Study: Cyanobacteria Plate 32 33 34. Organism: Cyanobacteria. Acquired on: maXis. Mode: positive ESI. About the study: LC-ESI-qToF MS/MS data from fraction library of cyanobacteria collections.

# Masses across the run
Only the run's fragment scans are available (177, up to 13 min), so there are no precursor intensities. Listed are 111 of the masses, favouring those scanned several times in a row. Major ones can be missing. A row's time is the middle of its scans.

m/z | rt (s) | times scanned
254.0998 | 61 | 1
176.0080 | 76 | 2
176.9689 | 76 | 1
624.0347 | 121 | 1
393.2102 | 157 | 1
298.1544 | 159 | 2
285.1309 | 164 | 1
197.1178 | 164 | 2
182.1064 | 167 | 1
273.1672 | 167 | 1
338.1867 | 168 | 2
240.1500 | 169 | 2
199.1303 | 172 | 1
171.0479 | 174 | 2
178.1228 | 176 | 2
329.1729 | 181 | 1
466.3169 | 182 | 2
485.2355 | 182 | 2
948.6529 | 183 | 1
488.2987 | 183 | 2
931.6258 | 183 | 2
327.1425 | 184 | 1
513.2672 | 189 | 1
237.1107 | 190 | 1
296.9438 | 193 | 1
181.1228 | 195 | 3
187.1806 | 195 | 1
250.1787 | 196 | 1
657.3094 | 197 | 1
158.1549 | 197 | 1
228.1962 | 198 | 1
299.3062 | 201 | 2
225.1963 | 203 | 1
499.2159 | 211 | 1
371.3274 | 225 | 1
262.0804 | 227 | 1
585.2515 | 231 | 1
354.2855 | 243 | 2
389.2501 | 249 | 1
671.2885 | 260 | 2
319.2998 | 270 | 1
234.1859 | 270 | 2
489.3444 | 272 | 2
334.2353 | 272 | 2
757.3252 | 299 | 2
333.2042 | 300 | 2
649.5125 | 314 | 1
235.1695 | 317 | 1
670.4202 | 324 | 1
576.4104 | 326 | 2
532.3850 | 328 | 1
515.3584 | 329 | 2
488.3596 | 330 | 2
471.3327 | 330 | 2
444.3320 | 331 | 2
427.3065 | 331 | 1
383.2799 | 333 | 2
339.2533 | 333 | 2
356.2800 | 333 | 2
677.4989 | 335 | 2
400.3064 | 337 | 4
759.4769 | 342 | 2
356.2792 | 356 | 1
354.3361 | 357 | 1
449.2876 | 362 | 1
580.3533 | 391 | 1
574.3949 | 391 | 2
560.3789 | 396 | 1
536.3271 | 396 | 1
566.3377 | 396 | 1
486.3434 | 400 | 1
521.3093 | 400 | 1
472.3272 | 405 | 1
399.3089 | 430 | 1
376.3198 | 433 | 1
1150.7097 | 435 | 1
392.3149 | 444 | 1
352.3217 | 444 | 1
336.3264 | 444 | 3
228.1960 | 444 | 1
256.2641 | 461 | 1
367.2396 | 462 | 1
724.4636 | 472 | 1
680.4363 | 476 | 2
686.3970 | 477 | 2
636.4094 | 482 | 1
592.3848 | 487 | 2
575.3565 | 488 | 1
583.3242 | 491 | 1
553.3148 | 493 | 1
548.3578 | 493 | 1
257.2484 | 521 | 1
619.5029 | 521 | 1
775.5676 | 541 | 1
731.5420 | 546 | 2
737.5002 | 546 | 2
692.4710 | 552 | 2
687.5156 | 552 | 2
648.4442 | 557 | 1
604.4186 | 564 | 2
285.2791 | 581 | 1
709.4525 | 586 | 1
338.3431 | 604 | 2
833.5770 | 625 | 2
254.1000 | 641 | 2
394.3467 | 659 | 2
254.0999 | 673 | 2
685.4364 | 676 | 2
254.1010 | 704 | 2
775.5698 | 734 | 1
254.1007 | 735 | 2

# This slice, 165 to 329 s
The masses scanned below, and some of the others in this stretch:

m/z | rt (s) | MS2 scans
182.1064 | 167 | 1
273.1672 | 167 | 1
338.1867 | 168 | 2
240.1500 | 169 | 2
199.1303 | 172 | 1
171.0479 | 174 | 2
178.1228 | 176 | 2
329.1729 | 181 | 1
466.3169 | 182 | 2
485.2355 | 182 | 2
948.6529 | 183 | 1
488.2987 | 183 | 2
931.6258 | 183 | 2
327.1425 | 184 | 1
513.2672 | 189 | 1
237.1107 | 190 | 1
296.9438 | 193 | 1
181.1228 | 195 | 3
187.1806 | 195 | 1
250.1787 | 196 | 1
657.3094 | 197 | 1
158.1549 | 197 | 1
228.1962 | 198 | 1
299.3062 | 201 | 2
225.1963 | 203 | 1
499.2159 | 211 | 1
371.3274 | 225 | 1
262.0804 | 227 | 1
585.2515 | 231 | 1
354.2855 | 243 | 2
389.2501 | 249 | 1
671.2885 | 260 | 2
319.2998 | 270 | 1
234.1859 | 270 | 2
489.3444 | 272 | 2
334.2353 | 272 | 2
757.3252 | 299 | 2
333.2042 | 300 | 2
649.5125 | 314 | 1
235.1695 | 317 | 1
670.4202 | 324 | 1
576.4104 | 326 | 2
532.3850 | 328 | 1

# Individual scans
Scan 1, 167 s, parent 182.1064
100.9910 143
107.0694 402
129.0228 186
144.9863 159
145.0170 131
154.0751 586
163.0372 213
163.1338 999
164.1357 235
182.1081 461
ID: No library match. Formula: undetermined. Losses from the precursor: C2H4 to 154.0751.

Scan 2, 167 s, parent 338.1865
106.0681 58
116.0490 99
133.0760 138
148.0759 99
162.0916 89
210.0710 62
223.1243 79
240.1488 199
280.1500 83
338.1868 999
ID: Fragments: 240.1488 C15H18N3+, 133.0760 C8H9N2+. Ion C20H24N3O2+, likely [M+H]+ of C20H23N3O2; structure open.

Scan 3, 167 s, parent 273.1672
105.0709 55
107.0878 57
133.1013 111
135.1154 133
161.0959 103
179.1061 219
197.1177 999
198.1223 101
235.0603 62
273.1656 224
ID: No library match. Formula candidates: C12H26NaO5+ 0.09. Low-mass fragments fit 133.1013 C10H13+, 105.0709 C8H9+.

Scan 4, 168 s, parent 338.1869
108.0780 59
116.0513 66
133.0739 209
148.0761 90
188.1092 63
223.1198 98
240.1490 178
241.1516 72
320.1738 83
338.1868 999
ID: Ion formula C20H24N3O2+; adduct and structure open. This scan alone may not settle the call.

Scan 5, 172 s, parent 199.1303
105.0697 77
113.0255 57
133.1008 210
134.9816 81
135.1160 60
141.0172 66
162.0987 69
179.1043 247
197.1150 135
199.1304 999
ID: Best ion formula, uncertain: C9H20NaO3+. This scan alone may not settle the call.

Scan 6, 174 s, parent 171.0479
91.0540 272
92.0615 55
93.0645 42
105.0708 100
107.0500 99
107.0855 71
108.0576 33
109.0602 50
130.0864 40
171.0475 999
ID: Fragments: 107.0500 C7H7O+, 105.0708 C8H9+, 91.0540 C7H7+. Ion C8H11O2S+, likely [M+H]+ of C8H10O2S; structure open.
Candidates for C8H10O2S [M+H]+, with the chance of each:
- methyl p-tolyl sulfone, Cc1ccc(S(C)(=O)=O)cc1 0.34
- 1-methyl-2-methylsulfonylbenzene, Cc1ccccc1S(C)(=O)=O 0.07
- other 0.59

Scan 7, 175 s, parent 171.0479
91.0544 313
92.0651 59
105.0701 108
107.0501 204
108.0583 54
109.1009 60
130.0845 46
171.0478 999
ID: Assigned product ions: 107.0501 C7H7O+, 105.0701 C8H9+, 91.0544 C7H7+. Ion C8H11O2S+, likely [M+H]+ of C8H10O2S; structure open.
Candidates for C8H10O2S [M+H]+, with the chance of each:
- methyl p-tolyl sulfone, Cc1ccc(S(C)(=O)=O)cc1 0.34
- 1-methyl-2-methylsulfonylbenzene, Cc1ccccc1S(C)(=O)=O 0.07
- other 0.59

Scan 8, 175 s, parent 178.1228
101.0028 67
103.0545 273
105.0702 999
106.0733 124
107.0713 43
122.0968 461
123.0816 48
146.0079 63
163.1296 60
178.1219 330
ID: Assigned ions: 122.0968 C8H12N+, 105.0702 C8H9+, 103.0545 C8H7+. Likely N-Phenethylpropionamide, CCC(=O)NCCc1ccccc1 (C11H15NO, [M+H]+).
Candidates for C11H15NO [M+H]+, with the chance of each:
- N-Phenethylpropionamide, CCC(=O)NCCc1ccccc1 0.73
- other 0.27

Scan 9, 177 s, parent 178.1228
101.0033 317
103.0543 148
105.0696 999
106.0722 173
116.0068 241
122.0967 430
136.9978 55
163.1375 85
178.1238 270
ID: Assigned product ions: 122.0967 C8H12N+, 105.0696 C8H9+, 103.0543 C8H7+. Tentatively N-Phenethylpropionamide, CCC(=O)NCCc1ccccc1 (C11H15NO, [M+H]+).
Candidates for C11H15NO [M+H]+, with the chance of each:
- N-Phenethylpropionamide, CCC(=O)NCCc1ccccc1 0.60
- other 0.40

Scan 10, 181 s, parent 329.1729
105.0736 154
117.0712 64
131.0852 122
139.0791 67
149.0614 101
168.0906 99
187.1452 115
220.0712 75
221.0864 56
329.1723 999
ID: Best ion formula, uncertain: C18H26NaO4+. This scan alone may not settle the call.

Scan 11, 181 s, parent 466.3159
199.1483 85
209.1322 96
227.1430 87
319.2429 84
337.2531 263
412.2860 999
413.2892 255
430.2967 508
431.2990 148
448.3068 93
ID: Neutral losses: H4O2 (two waters) to 430.2967. C26H43NO6, seen as [M+H]+. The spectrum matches glycocholic acid, CC(CCC(=O)NCC(=O)O)C1CCC2C3C(O)CC4CC(O)CCC4(C)C3CC(O)C12C (MSI level 2). Belongs to Lipids and lipid-like molecules / Steroids and steroid derivatives.

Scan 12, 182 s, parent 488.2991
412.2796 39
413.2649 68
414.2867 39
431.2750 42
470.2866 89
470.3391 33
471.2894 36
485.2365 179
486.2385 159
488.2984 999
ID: Elutes with scan 11, and the two masses fit one molecule, C26H43NO6, as [M+H]+ there and [M+Na]+ here. The ion is then C26H43NNaO6+.

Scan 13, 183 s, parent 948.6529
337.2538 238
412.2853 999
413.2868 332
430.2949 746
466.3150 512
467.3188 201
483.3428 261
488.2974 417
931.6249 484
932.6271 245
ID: Comes out with scan 11, and together they fit one molecule, C26H43NO6, as [M+H]+ there and [2M+NH4]+ here. Tentatively glycocholic acid, CC(CCC(=O)NCC(=O)O)C1CCC2C3C(O)CC4CC(O)CCC4(C)C3CC(O)C12C or a related isomer (C26H43NO6, [2M+NH4]+). This ion alone may not settle the call.

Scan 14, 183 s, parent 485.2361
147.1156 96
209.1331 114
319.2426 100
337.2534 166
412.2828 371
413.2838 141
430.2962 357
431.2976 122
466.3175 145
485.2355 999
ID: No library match. Formula: undetermined.

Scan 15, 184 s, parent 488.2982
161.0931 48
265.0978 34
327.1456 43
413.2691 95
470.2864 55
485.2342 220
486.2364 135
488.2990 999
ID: Comes out with scan 11, and together they fit one molecule, C26H43NO6, as [M+H]+ there and [M+Na]+ here. So this ion is probably C26H43NNaO6+.

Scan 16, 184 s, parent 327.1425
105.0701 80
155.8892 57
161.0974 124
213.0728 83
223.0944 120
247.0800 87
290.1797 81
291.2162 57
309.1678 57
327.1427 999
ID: Best ion formula, uncertain: C14H24NaO7+.

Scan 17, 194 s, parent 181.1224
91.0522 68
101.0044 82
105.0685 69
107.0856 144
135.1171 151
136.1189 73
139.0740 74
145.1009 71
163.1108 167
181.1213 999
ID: Tentatively Dihydroactinidiolide, CC1(C)CCCC2(C)OC(=O)C=C12 (C11H16O2, [M+H]+). This scan alone may not settle the call.
Candidates for C11H16O2 [M+H]+, with the chance of each:
- Dihydroactinidiolide, CC1(C)CCCC2(C)OC(=O)C=C12 0.69
- 3,6,6-trimethyl-4,5,7,7a-tetrahydro-1-benzofuran-2-one, CC1=C2CCC(C)(C)CC2OC1=O 0.06
- 3,4-dimethyl-1-oxaspiro[4.5]dec-3-en-2-one, CC1=C(C)C2(CCCCC2)OC1=O 0.04
- other 0.21

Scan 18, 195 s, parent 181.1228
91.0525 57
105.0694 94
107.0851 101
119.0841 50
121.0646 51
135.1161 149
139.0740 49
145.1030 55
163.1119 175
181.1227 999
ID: Tentatively Dihydroactinidiolide, CC1(C)CCCC2(C)OC(=O)C=C12 (C11H16O2, [M+H]+). This scan alone may not settle the call.
Candidates for C11H16O2 [M+H]+, with the chance of each:
- Dihydroactinidiolide, CC1(C)CCCC2(C)OC(=O)C=C12 0.69
- 3,6,6-trimethyl-4,5,7,7a-tetrahydro-1-benzofuran-2-one, CC1=C2CCC(C)(C)CC2OC1=O 0.06
- 3,4-dimethyl-1-oxaspiro[4.5]dec-3-en-2-one, CC1=C(C)C2(CCCCC2)OC1=O 0.04
- other 0.21

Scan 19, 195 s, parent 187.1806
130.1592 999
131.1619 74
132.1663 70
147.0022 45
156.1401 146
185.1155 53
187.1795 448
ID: Best ion formula, uncertain: C10H23N2O+. This spectrum alone may not be enough to confirm it.
Candidates for C10H22N2O [M+H]+, with the chance of each:
- 1,1-dibutyl-3-methylurea, CCCCN(CCCC)C(=O)NC 0.10
- other 0.90

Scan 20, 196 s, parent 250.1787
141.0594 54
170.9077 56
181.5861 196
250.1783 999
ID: Ion formula C13H25NNaO2+; adduct and structure open. This ion alone may not settle the call.

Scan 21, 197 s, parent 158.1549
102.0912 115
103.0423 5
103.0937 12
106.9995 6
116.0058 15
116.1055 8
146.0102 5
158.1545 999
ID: Ion C9H20NO+, likely [M+H]+ of C9H19NO; structure open. This scan alone may not settle the call.

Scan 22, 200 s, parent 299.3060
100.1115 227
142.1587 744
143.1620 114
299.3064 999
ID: Tentatively N,N-dibutyl-2-(dibutylamino)acetamide, CCCCN(CCCC)CC(=O)N(CCCC)CCCC (C18H38N2O, [M+H]+). Class: Carboxylic acids and derivatives.
Candidates for C18H38N2O [M+H]+, with the chance of each:
- N,N-dibutyl-2-(dibutylamino)acetamide, CCCCN(CCCC)CC(=O)N(CCCC)CCCC 0.54
- other 0.46

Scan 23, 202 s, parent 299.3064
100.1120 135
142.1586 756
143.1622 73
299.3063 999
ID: Tentatively N,N-dibutyl-2-(dibutylamino)acetamide, CCCCN(CCCC)CC(=O)N(CCCC)CCCC (C18H38N2O, [M+H]+). Class: Carboxylic acids and derivatives.
Candidates for C18H38N2O [M+H]+, with the chance of each:
- N,N-dibutyl-2-(dibutylamino)acetamide, CCCCN(CCCC)CC(=O)N(CCCC)CCCC 0.54
- other 0.46

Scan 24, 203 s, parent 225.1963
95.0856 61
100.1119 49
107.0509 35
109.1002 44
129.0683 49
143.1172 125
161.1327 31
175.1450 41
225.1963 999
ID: Assigned ions: 143.1172 C7H15N2O+, 95.0856 C7H11+. Tentatively Dicyclohexylurea, O=C(NC1CCCCC1)NC1CCCCC1 (C13H24N2O, [M+H]+).
Candidates for C13H24N2O [M+H]+, with the chance of each:
- Dicyclohexylurea, O=C(NC1CCCCC1)NC1CCCCC1 0.64
- other 0.36

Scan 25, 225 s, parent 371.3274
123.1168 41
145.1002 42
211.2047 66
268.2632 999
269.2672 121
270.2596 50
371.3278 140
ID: Assigned product ions: 268.2632 C17H34NO+, 211.2047 C14H27O+. Best ion formula, uncertain: C21H43N2O3+.

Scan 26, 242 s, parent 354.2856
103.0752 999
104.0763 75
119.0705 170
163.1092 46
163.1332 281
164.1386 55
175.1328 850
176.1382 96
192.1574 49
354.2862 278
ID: Fragment formulas: 175.1328 C9H19O3+, 163.1332 C8H19O3+, 103.0752 C5H11O2+. Tentatively CCCCOCCOCCOCOCCOCCOCCCC (C17H36O6, [M+NH4]+). Class: Organooxygen compounds.
Candidates for C17H36O6 [M+NH4]+, with the chance of each:
- CCCCOCCOCCOCOCCOCCOCCCC 0.52
- CC(C)COCCOCCOCOCCOCCOCC(C)C 0.08
- other 0.40

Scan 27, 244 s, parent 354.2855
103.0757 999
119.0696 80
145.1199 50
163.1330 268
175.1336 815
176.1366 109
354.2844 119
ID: Tentatively CCCCOCCOCCOCOCCOCCOCCCC (C17H36O6, [M+NH4]+).
Candidates for C17H36O6 [M+NH4]+, with the chance of each:
- CCCCOCCOCCOCOCCOCCOCCCC 0.52
- CC(C)COCCOCCOCOCCOCCOCC(C)C 0.08
- other 0.40

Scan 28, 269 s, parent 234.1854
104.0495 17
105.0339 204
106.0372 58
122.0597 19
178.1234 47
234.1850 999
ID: Tentatively N,N-dibutylbenzamide, CCCCN(CCCC)C(=O)c1ccccc1 (C15H23NO, [M+H]+). Class: Benzene and substituted derivatives.
Candidates for C15H23NO [M+H]+, with the chance of each:
- N,N-dibutylbenzamide, CCCCN(CCCC)C(=O)c1ccccc1 0.51
- other 0.49

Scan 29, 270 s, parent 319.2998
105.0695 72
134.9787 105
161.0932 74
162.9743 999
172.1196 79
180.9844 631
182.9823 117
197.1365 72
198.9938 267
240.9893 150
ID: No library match. Formula: undetermined. Low-mass fragments fit 105.0695 C8H9+.

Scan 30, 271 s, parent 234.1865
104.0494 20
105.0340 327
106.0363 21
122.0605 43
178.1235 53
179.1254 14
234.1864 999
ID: Fragment formulas: 178.1235 C11H16NO+, 122.0605 C7H8NO+, 105.0340 C7H5O+, 104.0494 C7H6N+. Tentatively N,N-dibutylbenzamide, CCCCN(CCCC)C(=O)c1ccccc1 (C15H23NO, [M+H]+). Class: Benzene and substituted derivatives.
Candidates for C15H23NO [M+H]+, with the chance of each:
- N,N-dibutylbenzamide, CCCCN(CCCC)C(=O)c1ccccc1 0.51
- other 0.49

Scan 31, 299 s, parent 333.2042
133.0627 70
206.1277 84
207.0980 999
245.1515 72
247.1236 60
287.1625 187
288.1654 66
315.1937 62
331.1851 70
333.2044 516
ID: Ion C18H30NaO4+, likely [M+Na]+ of C18H30O4; structure open.

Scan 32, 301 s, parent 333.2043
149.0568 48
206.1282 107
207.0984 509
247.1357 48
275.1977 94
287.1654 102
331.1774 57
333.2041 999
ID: Ion C18H30NaO4+, likely [M+Na]+ of C18H30O4; structure open.

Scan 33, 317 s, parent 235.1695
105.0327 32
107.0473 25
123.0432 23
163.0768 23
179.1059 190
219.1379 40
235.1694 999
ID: Likely 3,5-Ditert-butyl-4-hydroxybenzaldehyde, CC(C)(C)c1cc(C=O)cc(C(C)(C)C)c1O (C15H22O2, [M+H]+).
Candidates for C15H22O2 [M+H]+, with the chance of each:
- 3,5-Ditert-butyl-4-hydroxybenzaldehyde, CC(C)(C)c1cc(C=O)cc(C(C)(C)C)c1O 0.87
- 3,5-Di-tert-butylsalicylaldehyde, CC(C)(C)c1cc(C=O)c(O)c(C(C)(C)C)c1 0.05
- other 0.08

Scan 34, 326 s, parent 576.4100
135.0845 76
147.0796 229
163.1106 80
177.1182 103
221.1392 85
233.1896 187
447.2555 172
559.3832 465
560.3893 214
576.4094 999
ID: Assigned ions: 559.3832 C30H55O9+, 233.1896 C16H25O+, 147.0796 C10H11O+. Likely Anapoe-X-114, CC(C)(C)CC(C)(C)c1ccc(OCCOCCOCCOCCOCCOCCOCCOCCO)cc1 (C30H54O9, [M+NH4]+). Class: Benzene and substituted derivatives.
Candidates for C30H54O9 [M+NH4]+, with the chance of each:
- Anapoe-X-114, CC(C)(C)CC(C)(C)c1ccc(OCCOCCOCCOCCOCCOCCOCCOCCO)cc1 0.71
- CCCCCCCCc1ccc(OCCOCCOCCOCCOCCOCCOCCOCCO)cc1 0.04
- other 0.25

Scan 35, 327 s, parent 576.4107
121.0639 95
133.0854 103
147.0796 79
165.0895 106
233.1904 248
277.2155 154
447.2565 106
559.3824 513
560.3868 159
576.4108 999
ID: Likely Anapoe-X-114, CC(C)(C)CC(C)(C)c1ccc(OCCOCCOCCOCCOCCOCCOCCOCCO)cc1 (C30H54O9, [M+NH4]+).
Candidates for C30H54O9 [M+NH4]+, with the chance of each:
- Anapoe-X-114, CC(C)(C)CC(C)(C)c1ccc(OCCOCCOCCOCCOCCOCCOCCOCCO)cc1 0.73
- CCCCCCCCc1ccc(OCCOCCOCCOCCOCCOCCOCCOCCO)cc1 0.04
- other 0.23

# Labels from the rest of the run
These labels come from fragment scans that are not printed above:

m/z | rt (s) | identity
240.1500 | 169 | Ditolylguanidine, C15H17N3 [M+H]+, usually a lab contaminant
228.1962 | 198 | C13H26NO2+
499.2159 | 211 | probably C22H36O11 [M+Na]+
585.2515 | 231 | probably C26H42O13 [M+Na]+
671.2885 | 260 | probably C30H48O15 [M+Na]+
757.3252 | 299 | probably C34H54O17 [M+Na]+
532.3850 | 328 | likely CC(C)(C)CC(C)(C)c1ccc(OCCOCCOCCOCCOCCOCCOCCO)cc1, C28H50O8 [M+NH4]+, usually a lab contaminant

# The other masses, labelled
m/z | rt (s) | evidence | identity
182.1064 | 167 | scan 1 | unknown
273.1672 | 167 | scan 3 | unknown
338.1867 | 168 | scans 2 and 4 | probably C20H23N3O2 [M+H]+
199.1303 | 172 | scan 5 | tentatively C9H20NaO3+
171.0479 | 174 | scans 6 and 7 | probably C8H10O2S [M+H]+
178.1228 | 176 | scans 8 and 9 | likely N-Phenethylpropionamide, C11H15NO [M+H]+
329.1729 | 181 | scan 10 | tentatively C18H26NaO4+
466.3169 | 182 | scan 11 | putatively glycocholic acid, C26H43NO6 [M+H]+
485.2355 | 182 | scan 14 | unknown
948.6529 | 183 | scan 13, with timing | probably [2M+NH4]+ of the molecule that gives 466.3169 (putatively glycocholic acid)
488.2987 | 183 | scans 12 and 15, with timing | probably [M+Na]+ of the molecule that gives 466.3169 (putatively glycocholic acid)
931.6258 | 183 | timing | probably [2M+H]+ of the molecule that gives 466.3169 (putatively glycocholic acid)
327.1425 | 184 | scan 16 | tentatively C14H24NaO7+
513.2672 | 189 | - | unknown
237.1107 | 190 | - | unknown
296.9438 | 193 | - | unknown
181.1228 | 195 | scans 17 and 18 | tentatively Dihydroactinidiolide, C11H16O2 [M+H]+
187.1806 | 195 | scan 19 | tentatively C10H23N2O+
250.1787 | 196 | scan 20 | probably C13H25NNaO2+
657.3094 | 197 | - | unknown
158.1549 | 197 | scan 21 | probably C9H19NO [M+H]+
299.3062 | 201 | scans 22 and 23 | tentatively N,N-dibutyl-2-(dibutylamino)acetamide, C18H38N2O [M+H]+
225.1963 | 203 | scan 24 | tentatively Dicyclohexylurea, C13H24N2O [M+H]+, usually a lab contaminant
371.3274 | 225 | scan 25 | tentatively C21H43N2O3+
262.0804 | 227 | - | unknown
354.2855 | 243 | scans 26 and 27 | tentatively CCCCOCCOCCOCOCCOCCOCCCC, C17H36O6 [M+NH4]+, usually a lab contaminant
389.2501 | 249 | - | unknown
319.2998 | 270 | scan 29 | unknown
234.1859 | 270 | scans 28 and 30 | tentatively N,N-dibutylbenzamide, C15H23NO [M+H]+, usually a lab contaminant
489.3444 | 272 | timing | probably [2M+Na]+ of the molecule that gives 234.1859 (tentatively N,N-dibutylbenzamide), usually a lab contaminant
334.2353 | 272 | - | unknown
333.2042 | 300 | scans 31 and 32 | probably C18H30O4 [M+Na]+
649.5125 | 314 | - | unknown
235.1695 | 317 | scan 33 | likely 3,5-Ditert-butyl-4-hydroxybenzaldehyde, C15H22O2 [M+H]+, usually a lab contaminant
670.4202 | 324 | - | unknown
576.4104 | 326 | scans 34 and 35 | likely Anapoe-X-114, C30H54O9 [M+NH4]+, usually a lab contaminant

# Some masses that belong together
- At 182 s, 4 masses probably come from one molecule, putatively glycocholic acid (C26H43NO6): 466.3169 [M+H]+, 488.2987 [M+Na]+, 931.6258 [2M+H]+ and 948.6529 [2M+NH4]+.
- At 270 s, 2 masses probably come from one molecule, tentatively N,N-dibutylbenzamide (C15H23NO), usually a lab contaminant: 234.1859 [M+H]+ and 489.3444 [2M+Na]+.